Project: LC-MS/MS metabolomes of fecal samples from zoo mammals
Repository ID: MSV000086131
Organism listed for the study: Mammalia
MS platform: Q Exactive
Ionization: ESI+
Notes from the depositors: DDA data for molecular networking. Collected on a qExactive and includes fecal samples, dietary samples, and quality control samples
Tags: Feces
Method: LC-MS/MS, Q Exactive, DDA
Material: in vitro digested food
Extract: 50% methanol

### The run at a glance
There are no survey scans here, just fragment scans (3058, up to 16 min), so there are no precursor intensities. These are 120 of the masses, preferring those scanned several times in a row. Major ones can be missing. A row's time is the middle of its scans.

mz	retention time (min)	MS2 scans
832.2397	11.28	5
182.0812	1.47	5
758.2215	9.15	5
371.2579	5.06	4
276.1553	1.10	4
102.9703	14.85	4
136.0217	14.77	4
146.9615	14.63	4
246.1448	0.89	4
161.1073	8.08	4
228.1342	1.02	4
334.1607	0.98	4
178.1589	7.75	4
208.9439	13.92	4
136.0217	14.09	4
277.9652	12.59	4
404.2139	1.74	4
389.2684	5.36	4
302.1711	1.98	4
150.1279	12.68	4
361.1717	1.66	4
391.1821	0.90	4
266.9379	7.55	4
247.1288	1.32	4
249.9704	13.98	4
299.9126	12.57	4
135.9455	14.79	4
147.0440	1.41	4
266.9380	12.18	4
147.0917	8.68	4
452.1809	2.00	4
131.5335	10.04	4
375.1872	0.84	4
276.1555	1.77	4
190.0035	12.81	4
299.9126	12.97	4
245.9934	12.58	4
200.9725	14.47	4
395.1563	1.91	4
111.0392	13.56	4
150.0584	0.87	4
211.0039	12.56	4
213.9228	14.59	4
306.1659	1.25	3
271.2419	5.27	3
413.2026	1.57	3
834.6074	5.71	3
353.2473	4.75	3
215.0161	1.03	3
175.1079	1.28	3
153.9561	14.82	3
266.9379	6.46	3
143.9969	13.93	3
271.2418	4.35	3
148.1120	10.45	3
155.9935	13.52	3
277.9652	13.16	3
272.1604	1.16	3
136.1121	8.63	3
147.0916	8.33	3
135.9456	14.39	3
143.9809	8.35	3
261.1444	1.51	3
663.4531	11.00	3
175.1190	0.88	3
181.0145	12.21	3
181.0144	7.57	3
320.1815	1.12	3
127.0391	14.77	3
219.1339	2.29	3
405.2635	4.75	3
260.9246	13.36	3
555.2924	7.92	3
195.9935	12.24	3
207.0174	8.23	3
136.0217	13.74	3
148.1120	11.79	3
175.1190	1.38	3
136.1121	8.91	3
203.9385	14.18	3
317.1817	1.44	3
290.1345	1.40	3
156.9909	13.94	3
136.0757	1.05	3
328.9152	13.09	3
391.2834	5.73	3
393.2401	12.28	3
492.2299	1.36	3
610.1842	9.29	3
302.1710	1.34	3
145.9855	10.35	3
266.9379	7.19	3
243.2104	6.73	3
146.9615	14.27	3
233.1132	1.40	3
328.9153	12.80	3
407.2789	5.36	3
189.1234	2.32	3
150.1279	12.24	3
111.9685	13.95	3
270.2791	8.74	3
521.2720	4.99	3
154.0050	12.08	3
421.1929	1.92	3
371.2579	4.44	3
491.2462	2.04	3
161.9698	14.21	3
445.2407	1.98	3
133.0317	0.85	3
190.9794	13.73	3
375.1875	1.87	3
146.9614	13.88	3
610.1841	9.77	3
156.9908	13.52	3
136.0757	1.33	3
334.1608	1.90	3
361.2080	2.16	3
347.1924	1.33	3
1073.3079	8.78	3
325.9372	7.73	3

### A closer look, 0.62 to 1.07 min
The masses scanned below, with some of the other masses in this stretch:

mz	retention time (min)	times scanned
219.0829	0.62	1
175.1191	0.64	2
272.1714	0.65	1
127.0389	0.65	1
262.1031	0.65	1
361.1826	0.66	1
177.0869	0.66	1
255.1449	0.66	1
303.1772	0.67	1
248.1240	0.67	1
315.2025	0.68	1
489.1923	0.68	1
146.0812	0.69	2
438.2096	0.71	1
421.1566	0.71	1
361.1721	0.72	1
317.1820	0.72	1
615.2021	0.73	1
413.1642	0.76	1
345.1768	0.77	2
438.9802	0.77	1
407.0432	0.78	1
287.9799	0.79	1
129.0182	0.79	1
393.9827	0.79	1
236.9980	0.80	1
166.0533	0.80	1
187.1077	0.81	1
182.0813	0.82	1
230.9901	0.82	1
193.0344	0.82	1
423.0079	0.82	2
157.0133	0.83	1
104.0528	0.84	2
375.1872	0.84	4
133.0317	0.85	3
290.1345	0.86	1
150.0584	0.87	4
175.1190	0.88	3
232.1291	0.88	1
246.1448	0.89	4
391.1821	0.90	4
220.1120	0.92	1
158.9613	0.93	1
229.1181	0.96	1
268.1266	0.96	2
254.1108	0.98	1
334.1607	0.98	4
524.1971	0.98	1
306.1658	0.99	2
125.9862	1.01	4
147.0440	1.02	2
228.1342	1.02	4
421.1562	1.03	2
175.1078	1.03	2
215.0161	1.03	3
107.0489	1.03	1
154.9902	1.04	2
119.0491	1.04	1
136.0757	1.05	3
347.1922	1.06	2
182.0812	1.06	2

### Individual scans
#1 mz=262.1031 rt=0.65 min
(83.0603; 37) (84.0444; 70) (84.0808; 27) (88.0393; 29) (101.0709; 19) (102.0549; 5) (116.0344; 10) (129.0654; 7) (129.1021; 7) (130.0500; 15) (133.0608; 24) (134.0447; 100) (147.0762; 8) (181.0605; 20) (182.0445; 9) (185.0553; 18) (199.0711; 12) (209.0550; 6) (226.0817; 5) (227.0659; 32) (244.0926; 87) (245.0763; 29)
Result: Tentatively Gln-Asp, NC(=O)CCC(N)C(=O)NC(CC(=O)O)C(=O)O or a related isomer (C9H15N3O6, [M+H]+). Estimated probability 0.51.
Fragment ions: 83.0603: C4H7N2+ | 84.0444: C4H6NO+ | 84.0808: C5H10N+ | 88.0393: C3H6NO2+ | 101.0709: C4H9N2O+ | 102.0549: C4H8NO2+ | 116.0344: C4H6NO3+ | 129.0654: C5H9N2O2+ | 129.1021: C6H13N2O+ | 130.0500: C5H8NO3+ | 133.0608: C4H9N2O3+ | 134.0447: C4H8NO4+ | 147.0762: C5H11N2O3+ | 181.0605: C8H9N2O3+ | 182.0445: C8H8NO4+ | 185.0553: C7H9N2O4+ (loss of C2H7NO2) | 199.0711: C8H11N2O4+ (loss of CH5NO2) | 209.0550: C9H9N2O4+ (loss of 2 H2O + NH3) | 226.0817: C9H12N3O4+ (loss of 2 H2O) | 227.0659: C9H11N2O5+ (loss of H2O + NH3) | 244.0926: C9H14N3O5+ (loss of H2O) | 245.0763: C9H13N2O6+ (loss of NH3)

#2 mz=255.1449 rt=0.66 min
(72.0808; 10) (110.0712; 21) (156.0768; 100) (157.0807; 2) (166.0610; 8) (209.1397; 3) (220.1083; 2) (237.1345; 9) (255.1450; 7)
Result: Tentatively valylhistidine, CC(C)C(N)C(=O)NC(Cc1cnc[nH]1)C(=O)O or a related isomer (C11H18N4O3, [M+H]+). Estimated probability 0.58. Likely class: Carboxylic acids and derivatives.
Fragment ions: 72.0808: C4H10N+ | 110.0712: C5H8N3+ | 156.0768: C6H10N3O2+ (loss of C5H9NO) | 166.0610: C7H8N3O2+ (loss of C4H11NO) | 237.1345: C11H17N4O2+ (loss of H2O) | 255.1450: precursor

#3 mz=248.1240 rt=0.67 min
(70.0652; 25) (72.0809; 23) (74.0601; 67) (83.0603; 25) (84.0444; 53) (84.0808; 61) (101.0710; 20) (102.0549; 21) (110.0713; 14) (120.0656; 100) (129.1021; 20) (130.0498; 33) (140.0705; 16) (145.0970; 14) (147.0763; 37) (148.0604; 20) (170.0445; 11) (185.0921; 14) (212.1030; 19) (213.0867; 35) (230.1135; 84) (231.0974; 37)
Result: Tentatively Glutaminyl-threonine, CC(O)C(NC(=O)C(N)CCC(N)=O)C(=O)O or a related isomer (C9H17N3O5, [M+H]+). Estimated probability 0.55.
Fragment ions: 70.0652: C4H8N+ | 72.0809: C4H10N+ | 74.0601: C3H8NO+ | 83.0603: C4H7N2+ | 84.0444: C4H6NO+ | 84.0808: C5H10N+ | 101.0710: C4H9N2O+ | 102.0549: C4H8NO2+ | 110.0713: C5H8N3+ | 120.0656: C4H10NO3+ | 129.1021: C6H13N2O+ | 130.0498: C5H8NO3+ | 140.0705: C7H10NO2+ | 145.0970: C6H13N2O2+ | 147.0763: C5H11N2O3+ | 148.0604: C5H10NO4+ | 170.0445: C7H8NO4+ | 185.0921: C8H13N2O3+ (loss of CH5NO2) | 212.1030: C9H14N3O3+ (loss of 2 H2O) | 213.0867: C9H13N2O4+ (loss of H2O + NH3) | 230.1135: C9H16N3O4+ (loss of H2O) | 231.0974: C9H15N2O5+ (loss of NH3)

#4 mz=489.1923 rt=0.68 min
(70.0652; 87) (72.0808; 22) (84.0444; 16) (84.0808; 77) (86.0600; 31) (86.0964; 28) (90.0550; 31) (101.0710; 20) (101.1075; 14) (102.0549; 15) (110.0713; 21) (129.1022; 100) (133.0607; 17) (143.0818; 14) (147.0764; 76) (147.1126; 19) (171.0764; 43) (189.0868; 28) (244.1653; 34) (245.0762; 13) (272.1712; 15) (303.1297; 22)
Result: Fragments with one fitting formula: 171.0764 C7H11N2O3+, 147.1126 C6H15N2O2+, 147.0764 C5H11N2O3+, 143.0818 C6H11N2O2+, 129.1022 C6H13N2O+, 110.0713 C5H8N3+, 102.0549 C4H8NO2+, 101.1075 C5H13N2+, 101.0710 C4H9N2O+, 90.0550 C3H8NO2+, 86.0964 C5H12N+, 86.0600 C4H8NO+, 84.0808 C5H10N+, 84.0444 C4H6NO+, 72.0808 C4H10N+, 70.0652 C4H8N+.

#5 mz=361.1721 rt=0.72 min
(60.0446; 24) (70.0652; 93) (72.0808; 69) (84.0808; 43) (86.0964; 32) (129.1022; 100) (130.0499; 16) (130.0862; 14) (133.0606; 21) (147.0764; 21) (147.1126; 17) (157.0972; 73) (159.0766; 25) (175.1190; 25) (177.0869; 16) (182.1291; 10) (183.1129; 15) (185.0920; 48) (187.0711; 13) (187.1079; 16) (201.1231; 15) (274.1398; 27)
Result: Likely formula C14H24N4O7 ([M+H]+, ion C14H25N4O7+). Estimated probability 0.88.
Fragment ions: 60.0446: C2H6NO+ | 70.0652: C4H8N+ | 72.0808: C4H10N+ | 84.0808: C5H10N+ | 86.0964: C5H12N+ | 129.1022: C6H13N2O+ | 130.0499: C5H8NO3+ | 130.0862: C6H12NO2+ | 133.0606: C4H9N2O3+ | 147.0764: C5H11N2O3+ | 147.1126: C6H15N2O2+ | 157.0972: C7H13N2O2+ | 159.0766: C6H11N2O3+ | 175.1190: C6H15N4O2+ | 177.0869: C6H13N2O4+ | 182.1291: C9H16N3O+ | 183.1129: C9H15N2O2+ | 185.0920: C8H13N2O3+ | 187.0711: C7H11N2O4+ | 187.1079: C8H15N2O3+ | 201.1231: C9H17N2O3+ | 274.1398: C11H20N3O5+ (loss of C3H5NO2)

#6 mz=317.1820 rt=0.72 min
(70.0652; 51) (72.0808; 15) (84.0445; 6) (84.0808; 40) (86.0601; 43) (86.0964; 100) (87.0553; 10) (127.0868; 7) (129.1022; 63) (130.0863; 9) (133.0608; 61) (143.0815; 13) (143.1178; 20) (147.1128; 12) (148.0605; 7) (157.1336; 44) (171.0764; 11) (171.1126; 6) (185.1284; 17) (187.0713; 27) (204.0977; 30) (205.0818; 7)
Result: Tentatively Ile-Ala-Asn, CCC(C)C(N)C(=O)NC(C)C(=O)NC(CC(N)=O)C(=O)O or a related isomer (C13H24N4O5, [M+H]+). Estimated probability 0.51.
Fragment ions: 70.0652: C4H8N+ | 72.0808: C4H10N+ | 84.0445: C4H6NO+ | 84.0808: C5H10N+ | 86.0601: C4H8NO+ | 86.0964: C5H12N+ | 87.0553: C3H7N2O+ | 127.0868: C6H11N2O+ | 129.1022: C6H13N2O+ | 130.0863: C6H12NO2+ | 133.0608: C4H9N2O3+ | 143.0815: C6H11N2O2+ | 143.1178: C7H15N2O+ | 147.1128: C6H15N2O2+ | 148.0605: C5H10NO4+ | 157.1336: C8H17N2O+ | 171.0764: C7H11N2O3+ | 171.1126: C8H15N2O2+ | 185.1284: C9H17N2O2+ | 187.0713: C7H11N2O4+ | 204.0977: C7H14N3O4+ | 205.0818: C7H13N2O5+
Candidates for C13H24N4O5 [M+H]+, with the chance of each: Ile-Ala-Asn, CCC(C)C(N)C(=O)NC(C)C(=O)NC(CC(N)=O)C(=O)O, p=41% | none of these, p=59%

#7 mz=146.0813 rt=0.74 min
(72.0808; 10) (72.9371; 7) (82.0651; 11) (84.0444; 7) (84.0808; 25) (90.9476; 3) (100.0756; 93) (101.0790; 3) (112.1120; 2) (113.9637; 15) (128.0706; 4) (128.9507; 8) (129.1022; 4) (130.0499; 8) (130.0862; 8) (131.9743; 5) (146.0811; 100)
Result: Likely formula C6H11NO3 ([M+H]+, ion C6H12NO3+). Estimated probability 0.90. Likely class: Carboxylic acids and derivatives.
Fragment ions: 72.0808: C4H10N+ (loss of C2H2O3) | 82.0651: C5H8N+ (loss of CH2O2 + H2O) | 84.0444: C4H6NO+ (loss of C2H6O2) | 84.0808: C5H10N+ (loss of CH2O3) | 100.0756: C5H10NO+ (loss of CH2O2) | 128.0706: C6H10NO2+ (loss of H2O) | 130.0499: C5H8NO3+ (loss of CH4) | 146.0811: precursor
Candidates for C6H11NO3 [M+H]+, with the chance of each: CN1CC(O)CC1C(=O)O, p=28% | O=C(O)C1CCC(O)CN1, p=9% | none of these, p=63%

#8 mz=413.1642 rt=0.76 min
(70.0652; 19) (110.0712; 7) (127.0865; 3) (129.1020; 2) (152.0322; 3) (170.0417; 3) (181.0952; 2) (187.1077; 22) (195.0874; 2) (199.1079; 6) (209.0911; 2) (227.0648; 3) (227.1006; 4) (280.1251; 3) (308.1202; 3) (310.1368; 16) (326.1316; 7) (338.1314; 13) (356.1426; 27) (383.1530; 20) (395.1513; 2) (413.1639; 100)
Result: Ion formula probably C15H26N4NaO8+. Estimated probability 0.68.
Fragment ions: 70.0652: C4H8N+ | 110.0712: C5H8N3+ | 127.0865: C6H11N2O+ | 129.1020: C6H13N2O+ | 152.0322: C5H7NNaO3+ | 170.0417: C5H9NNaO4+ | 181.0952: C7H14N2NaO2+ | 187.1077: C8H15N2O3+ | 195.0874: C8H11N4O2+ | 199.1079: C9H15N2O3+ | 209.0911: C10H13N2O3+ | 227.1006: C8H16N2NaO4+ | 310.1368: C12H21N3NaO5+ | 326.1316: C12H21N3NaO6+ (loss of C3H5NO2) | 338.1314: C13H21N3NaO6+ (loss of C2H5NO2) | 356.1426: C13H23N3NaO7+ (loss of C2H3NO) | 383.1530: C14H24N4NaO7+ (loss of CH2O) | 413.1639: precursor
Candidates for C15H26N4O8 [M+Na]+, with the chance of each: CC(C)C(NC(=O)C(N)CO)C(=O)NC(CCC(=O)O)C(=O)NCC(=O)O (in silico), p=13% | none of these, p=87%

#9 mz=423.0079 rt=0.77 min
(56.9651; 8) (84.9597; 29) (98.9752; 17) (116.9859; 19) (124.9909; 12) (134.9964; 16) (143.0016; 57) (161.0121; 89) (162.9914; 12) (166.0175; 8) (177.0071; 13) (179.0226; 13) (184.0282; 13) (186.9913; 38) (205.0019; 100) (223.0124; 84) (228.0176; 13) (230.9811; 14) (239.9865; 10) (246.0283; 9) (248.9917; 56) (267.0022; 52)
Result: Likely metal adduct ion. Estimated probability 0.62.

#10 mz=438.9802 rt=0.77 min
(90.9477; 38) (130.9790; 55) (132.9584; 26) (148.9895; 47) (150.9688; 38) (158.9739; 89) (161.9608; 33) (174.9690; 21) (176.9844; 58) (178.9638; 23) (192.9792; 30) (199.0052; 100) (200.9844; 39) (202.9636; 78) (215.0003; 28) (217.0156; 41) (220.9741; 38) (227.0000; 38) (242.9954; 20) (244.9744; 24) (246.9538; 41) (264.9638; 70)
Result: Likely inorganic or metal-containing ion. Estimated probability 0.80.

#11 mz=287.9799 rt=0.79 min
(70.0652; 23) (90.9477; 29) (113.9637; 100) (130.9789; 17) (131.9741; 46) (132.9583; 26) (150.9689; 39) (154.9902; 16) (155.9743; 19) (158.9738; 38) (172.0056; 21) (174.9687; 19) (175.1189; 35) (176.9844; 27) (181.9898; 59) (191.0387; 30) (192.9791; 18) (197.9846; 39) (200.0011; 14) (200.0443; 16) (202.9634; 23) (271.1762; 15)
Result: Likely inorganic or metal-containing ion. Estimated probability 0.80.

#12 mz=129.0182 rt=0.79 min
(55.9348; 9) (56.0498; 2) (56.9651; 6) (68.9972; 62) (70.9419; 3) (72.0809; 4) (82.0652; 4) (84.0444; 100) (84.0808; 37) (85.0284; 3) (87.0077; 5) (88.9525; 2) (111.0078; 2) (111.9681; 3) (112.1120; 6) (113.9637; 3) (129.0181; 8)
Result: Losses from the precursor: C2H4O2 to 68.9972.

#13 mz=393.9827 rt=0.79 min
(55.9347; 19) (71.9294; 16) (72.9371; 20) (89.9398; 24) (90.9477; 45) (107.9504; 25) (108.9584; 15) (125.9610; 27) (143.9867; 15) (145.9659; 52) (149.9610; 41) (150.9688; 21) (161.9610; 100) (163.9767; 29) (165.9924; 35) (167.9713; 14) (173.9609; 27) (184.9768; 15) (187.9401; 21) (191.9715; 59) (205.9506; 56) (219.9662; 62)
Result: Likely inorganic or metal-containing ion. Estimated probability 0.80.

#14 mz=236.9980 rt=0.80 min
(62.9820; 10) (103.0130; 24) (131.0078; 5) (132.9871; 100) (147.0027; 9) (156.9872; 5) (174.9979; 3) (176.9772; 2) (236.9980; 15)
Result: Likely inorganic or metal-containing ion. A better scan would help confirm this. Estimated probability 0.78.

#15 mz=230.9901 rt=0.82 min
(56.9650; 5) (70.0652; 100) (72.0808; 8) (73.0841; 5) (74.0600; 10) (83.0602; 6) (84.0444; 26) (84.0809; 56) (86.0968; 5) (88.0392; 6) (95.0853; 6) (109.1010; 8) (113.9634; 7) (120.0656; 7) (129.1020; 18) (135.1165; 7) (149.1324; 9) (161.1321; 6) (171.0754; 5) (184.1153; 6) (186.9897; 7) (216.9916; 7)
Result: No annotation.

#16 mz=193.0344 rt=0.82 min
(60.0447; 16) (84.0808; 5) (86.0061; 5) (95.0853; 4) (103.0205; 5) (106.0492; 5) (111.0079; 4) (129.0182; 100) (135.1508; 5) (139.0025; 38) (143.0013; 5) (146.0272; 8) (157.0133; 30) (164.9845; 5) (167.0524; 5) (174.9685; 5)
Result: [M+H]+ of C6H8O7; best candidate, uncertain: Citric acid, O=C(O)CC(O)(CC(=O)O)C(=O)O. This spectrum alone may not be enough to confirm it. Estimated probability 0.62.
Fragment ions: 129.0182: C5H5O4+ (loss of CH2O2 + H2O) | 157.0133: C6H5O5+ (loss of 2 H2O)
Candidates for C6H8O7 [M+H]+, with the chance of each: Citric acid, O=C(O)CC(O)(CC(=O)O)C(=O)O, p=62% | none of these, p=38%

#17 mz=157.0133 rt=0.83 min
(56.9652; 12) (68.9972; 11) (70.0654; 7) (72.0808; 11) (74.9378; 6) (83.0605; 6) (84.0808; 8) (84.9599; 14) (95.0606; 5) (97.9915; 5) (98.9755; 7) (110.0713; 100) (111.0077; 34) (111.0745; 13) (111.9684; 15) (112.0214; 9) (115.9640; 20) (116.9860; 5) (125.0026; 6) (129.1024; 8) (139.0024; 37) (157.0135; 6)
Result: Elutes with scan 16, and together they fit one molecule, C6H8O7, as [M+H]+ there and [M+H-2H2O]+ here. So this ion is probably C6H5O5+.

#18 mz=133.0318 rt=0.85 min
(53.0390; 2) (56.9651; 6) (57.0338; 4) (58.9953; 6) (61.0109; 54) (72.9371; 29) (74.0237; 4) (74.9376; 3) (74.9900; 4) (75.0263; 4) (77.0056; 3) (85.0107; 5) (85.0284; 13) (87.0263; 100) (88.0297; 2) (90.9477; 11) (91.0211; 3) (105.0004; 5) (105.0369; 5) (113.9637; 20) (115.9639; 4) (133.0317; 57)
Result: Likely formula C5H8O2S ([M+H]+, ion C5H9O2S+). Estimated probability 0.76.
Fragment ions: 58.9953: C2H3S+ (loss of C3H6O2) | 61.0109: C2H5S+ (loss of C3H4O2) | 75.0263: C3H7S+ (loss of C2H2O2) | 85.0107: C4H5S+ (loss of CH4O2) | 85.0284: C4H5O2+ (loss of CH4S) | 87.0263: C4H7S+ (loss of CH2O2) | 105.0004: C3H5O2S+ (loss of C2H4) | 105.0369: C4H9OS+ (loss of CO) | 133.0317: precursor
Candidates for C5H8O2S [M+H]+, with the chance of each: 3-methylsulfanyloxolan-2-one, CSC1CCOC1=O, p=44% | none of these, p=56%

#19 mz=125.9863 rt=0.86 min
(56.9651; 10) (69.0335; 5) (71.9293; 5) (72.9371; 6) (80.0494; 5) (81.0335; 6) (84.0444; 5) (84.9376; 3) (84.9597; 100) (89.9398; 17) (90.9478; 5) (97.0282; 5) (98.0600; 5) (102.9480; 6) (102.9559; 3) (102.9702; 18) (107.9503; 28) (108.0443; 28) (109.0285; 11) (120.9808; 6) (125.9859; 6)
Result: Likely inorganic or metal-containing ion. Estimated probability 0.80.

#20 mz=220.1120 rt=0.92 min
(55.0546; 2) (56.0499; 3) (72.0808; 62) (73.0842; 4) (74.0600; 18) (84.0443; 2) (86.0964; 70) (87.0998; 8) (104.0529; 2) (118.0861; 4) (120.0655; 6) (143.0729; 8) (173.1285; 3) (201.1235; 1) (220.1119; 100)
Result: The ion is C16H14N+.

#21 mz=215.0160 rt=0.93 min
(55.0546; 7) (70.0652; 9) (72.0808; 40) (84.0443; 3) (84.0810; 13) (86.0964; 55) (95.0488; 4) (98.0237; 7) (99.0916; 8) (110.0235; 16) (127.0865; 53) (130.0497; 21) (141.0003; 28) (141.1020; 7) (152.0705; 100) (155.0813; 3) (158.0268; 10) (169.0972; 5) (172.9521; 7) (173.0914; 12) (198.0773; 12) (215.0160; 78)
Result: Fragments with one fitting formula: 110.0235 C5H4NO2+.

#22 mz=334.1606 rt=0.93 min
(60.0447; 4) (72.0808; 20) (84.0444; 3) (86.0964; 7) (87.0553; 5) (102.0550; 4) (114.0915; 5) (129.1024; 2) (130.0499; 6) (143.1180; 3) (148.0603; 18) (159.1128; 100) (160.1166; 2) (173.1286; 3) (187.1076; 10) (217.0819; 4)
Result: Tentatively Ser-Val-Glu, CC(C)C(NC(=O)C(N)CO)C(=O)NC(CCC(=O)O)C(=O)O or a related isomer (C13H23N3O7, [M+H]+). Estimated probability 0.55. Likely class: Polypeptides.
Fragment ions: 72.0808: C4H10N+ | 86.0964: C5H12N+ | 87.0553: C3H7N2O+ | 102.0550: C4H8NO2+ | 114.0915: C6H12NO+ | 130.0499: C5H8NO3+ | 148.0603: C5H10NO4+ | 159.1128: C7H15N2O2+ | 187.1076: C8H15N2O3+ | 217.0819: C8H13N2O5+

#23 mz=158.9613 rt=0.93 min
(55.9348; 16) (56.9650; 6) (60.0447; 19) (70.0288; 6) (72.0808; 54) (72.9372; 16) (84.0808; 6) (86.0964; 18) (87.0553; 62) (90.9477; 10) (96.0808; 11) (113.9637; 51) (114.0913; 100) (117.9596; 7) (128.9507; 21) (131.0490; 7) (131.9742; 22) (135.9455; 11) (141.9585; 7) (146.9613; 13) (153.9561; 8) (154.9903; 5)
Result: Likely salt cluster ion. Estimated probability 0.80.

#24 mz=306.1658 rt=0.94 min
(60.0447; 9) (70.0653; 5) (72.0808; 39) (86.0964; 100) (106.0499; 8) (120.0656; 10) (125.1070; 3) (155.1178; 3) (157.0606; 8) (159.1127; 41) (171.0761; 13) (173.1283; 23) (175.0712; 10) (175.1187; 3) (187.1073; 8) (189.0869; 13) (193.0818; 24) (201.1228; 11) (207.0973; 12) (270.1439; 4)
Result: Tentatively Leu-Ser-Ser, CC(C)CC(N)C(=O)NC(CO)C(=O)NC(CO)C(=O)O or a related isomer (C12H23N3O6, [M+H]+). Estimated probability 0.50. Likely class: Polypeptides.
Fragment ions: 60.0447: C2H6NO+ | 70.0653: C4H8N+ | 72.0808: C4H10N+ | 86.0964: C5H12N+ | 106.0499: C3H8NO3+ | 120.0656: C4H10NO3+ | 157.0606: C6H9N2O3+ | 159.1127: C7H15N2O2+ | 171.0761: C7H11N2O3+ | 173.1283: C8H17N2O2+ | 175.0712: C6H11N2O4+ | 187.1073: C8H15N2O3+ | 189.0869: C7H13N2O4+ | 193.0818: C6H13N2O5+ | 201.1228: C9H17N2O3+ | 207.0973: C7H15N2O5+ (loss of C5H9NO) | 270.1439: C12H20N3O4+ (loss of 2 H2O)
Candidates for C12H23N3O6 [M+H]+, with the chance of each: Leu-Ser-Ser, CC(C)CC(N)C(=O)NC(CO)C(=O)NC(CO)C(=O)O, p=39% | Ile-Ser-Ser, CCC(C)C(N)C(=O)NC(CO)C(=O)NC(CO)C(=O)O, p=8% | none of these, p=53%

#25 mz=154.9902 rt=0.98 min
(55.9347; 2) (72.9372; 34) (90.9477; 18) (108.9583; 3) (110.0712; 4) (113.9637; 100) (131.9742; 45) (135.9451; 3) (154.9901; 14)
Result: Likely inorganic or metal-containing ion. Estimated probability 0.80.

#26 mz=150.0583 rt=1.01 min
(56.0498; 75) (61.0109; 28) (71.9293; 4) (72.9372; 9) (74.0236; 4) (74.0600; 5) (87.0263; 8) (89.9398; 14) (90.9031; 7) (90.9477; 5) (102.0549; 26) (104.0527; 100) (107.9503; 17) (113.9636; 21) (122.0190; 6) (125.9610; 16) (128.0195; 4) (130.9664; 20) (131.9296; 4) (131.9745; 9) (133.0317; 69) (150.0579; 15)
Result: Likely Methionine, CSCCC(N)C(=O)O (C5H11NO2S, [M+H]+). Estimated probability 0.88.
Fragment ions: 56.0498: C3H6N+ (loss of C2H6O2S) | 61.0109: C2H5S+ (loss of C3H7NO2) | 74.0600: C3H8NO+ (loss of C2H4OS) | 87.0263: C4H7S+ (loss of CH5NO2) | 102.0549: C4H8NO2+ (loss of CH4S) | 104.0527: C4H10NS+ (loss of CH2O2) | 133.0317: C5H9O2S+ (loss of NH3) | 150.0579: precursor
Candidates for C5H11NO2S [M+H]+, with the chance of each: Methionine, CSCCC(N)C(=O)O, p=88% | none of these, p=12%

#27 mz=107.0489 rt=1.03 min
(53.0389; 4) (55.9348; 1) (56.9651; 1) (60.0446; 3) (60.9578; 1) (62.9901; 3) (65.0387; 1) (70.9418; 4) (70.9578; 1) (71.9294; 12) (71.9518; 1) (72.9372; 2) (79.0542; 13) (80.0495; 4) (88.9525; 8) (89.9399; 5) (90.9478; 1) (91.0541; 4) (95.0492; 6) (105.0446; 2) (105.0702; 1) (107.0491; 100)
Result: Ion formula probably C7H7O+. Possibly formed in the source.

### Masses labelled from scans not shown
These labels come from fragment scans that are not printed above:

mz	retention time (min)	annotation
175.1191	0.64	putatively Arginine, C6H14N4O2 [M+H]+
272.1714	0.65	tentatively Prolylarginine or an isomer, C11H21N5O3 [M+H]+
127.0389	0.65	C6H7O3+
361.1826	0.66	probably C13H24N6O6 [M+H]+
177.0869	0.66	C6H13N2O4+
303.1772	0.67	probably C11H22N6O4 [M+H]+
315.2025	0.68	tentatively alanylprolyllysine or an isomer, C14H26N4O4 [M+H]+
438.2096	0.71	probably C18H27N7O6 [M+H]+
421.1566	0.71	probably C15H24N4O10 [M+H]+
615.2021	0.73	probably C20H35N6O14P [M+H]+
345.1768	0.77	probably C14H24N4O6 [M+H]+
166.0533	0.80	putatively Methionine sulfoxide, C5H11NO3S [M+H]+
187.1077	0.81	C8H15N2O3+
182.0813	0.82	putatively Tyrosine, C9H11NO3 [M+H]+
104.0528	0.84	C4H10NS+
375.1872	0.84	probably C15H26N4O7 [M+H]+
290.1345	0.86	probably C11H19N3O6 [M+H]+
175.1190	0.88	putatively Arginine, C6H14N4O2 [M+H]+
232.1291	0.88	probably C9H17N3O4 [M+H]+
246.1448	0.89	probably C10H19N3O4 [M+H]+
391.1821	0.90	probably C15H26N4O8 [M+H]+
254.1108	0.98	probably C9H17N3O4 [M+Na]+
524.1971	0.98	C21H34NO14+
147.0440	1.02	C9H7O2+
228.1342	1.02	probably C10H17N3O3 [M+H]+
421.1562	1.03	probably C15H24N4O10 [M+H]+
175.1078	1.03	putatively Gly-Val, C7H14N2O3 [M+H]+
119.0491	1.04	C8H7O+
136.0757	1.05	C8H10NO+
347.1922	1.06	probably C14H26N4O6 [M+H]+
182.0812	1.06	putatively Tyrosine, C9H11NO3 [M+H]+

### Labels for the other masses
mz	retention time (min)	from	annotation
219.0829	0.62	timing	probably [M+2Na-H]+ of the molecule that gives 175.1191 (putatively Arginine)
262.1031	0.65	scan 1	tentatively Gln-Asp or an isomer, C9H15N3O6 [M+H]+
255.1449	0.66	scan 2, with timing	tentatively valylhistidine or an isomer, C11H18N4O3 [M+H]+, though it may just be [M+H-NH3]+ of the molecule that gives 272.1714 (tentatively Prolylarginine or an isomer)
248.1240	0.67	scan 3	tentatively Glutaminyl-threonine or an isomer, C9H17N3O5 [M+H]+
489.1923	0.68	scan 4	not assigned
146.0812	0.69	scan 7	probably C6H11NO3 [M+H]+
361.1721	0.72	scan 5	probably C14H24N4O7 [M+H]+
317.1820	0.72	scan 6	tentatively Ile-Ala-Asn or an isomer, C13H24N4O5 [M+H]+
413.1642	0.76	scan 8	tentatively C15H26N4NaO8+
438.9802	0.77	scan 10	probably an inorganic or metal-containing ion
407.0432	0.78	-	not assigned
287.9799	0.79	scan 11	probably an inorganic or metal-containing ion
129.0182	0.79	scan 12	not assigned
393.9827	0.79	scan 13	probably an inorganic or metal-containing ion
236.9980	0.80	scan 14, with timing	probably [M+2Na-H]+ of the molecule that gives 193.0344 (tentatively Citric acid)
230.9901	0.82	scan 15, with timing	probably [M+K]+ of the molecule that gives 193.0344 (tentatively Citric acid)
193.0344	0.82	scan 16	tentatively Citric acid, C6H8O7 [M+H]+
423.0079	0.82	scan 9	probably a metal adduct ion
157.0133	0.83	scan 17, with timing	probably [M+H-2H2O]+ of the molecule that gives 193.0344 (tentatively Citric acid)
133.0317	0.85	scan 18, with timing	probably [M+H-NH3]+ of the molecule that gives 150.0584 (likely Methionine)
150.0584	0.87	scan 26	likely Methionine, C5H11NO2S [M+H]+
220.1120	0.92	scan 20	probably C16H14N+
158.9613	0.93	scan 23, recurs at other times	probably a salt cluster ion (perhaps background, or a peak's tail)
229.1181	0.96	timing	probably [M+H-NH3]+ of the molecule that gives 246.1448 (C10H19N3O4)
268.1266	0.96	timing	probably [M+Na]+ of the molecule that gives 246.1448 (C10H19N3O4)
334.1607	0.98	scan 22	tentatively Ser-Val-Glu or an isomer, C13H23N3O7 [M+H]+
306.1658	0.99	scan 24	tentatively Leu-Ser-Ser or an isomer, C12H23N3O6 [M+H]+
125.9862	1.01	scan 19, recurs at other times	probably an inorganic or metal-containing ion (perhaps background, or a peak's tail)
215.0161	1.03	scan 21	not assigned
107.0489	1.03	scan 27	tentatively C7H7O+
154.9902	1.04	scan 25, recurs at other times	probably an inorganic or metal-containing ion (perhaps background, or a peak's tail)

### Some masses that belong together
- At 0.64 min, 2 masses probably come from one molecule, putatively Arginine (C6H14N4O2): 175.1191 [M+H]+ and 219.0829 [M+2Na-H]+.
- At 0.82 min, 4 masses probably come from one molecule, tentatively Citric acid (C6H8O7): 193.0344 [M+H]+, 230.9901 [M+K]+, 157.0133 [M+H-2H2O]+ and 236.9980 [M+2Na-H]+.
- At 0.87 min, 2 masses probably come from one molecule, likely Methionine (C5H11NO2S): 150.0584 [M+H]+ and 133.0317 [M+H-NH3]+.
- At 0.89 min, 3 masses probably come from one molecule, C10H19N3O4: 246.1448 [M+H]+, 268.1266 [M+Na]+ and 229.1181 [M+H-NH3]+.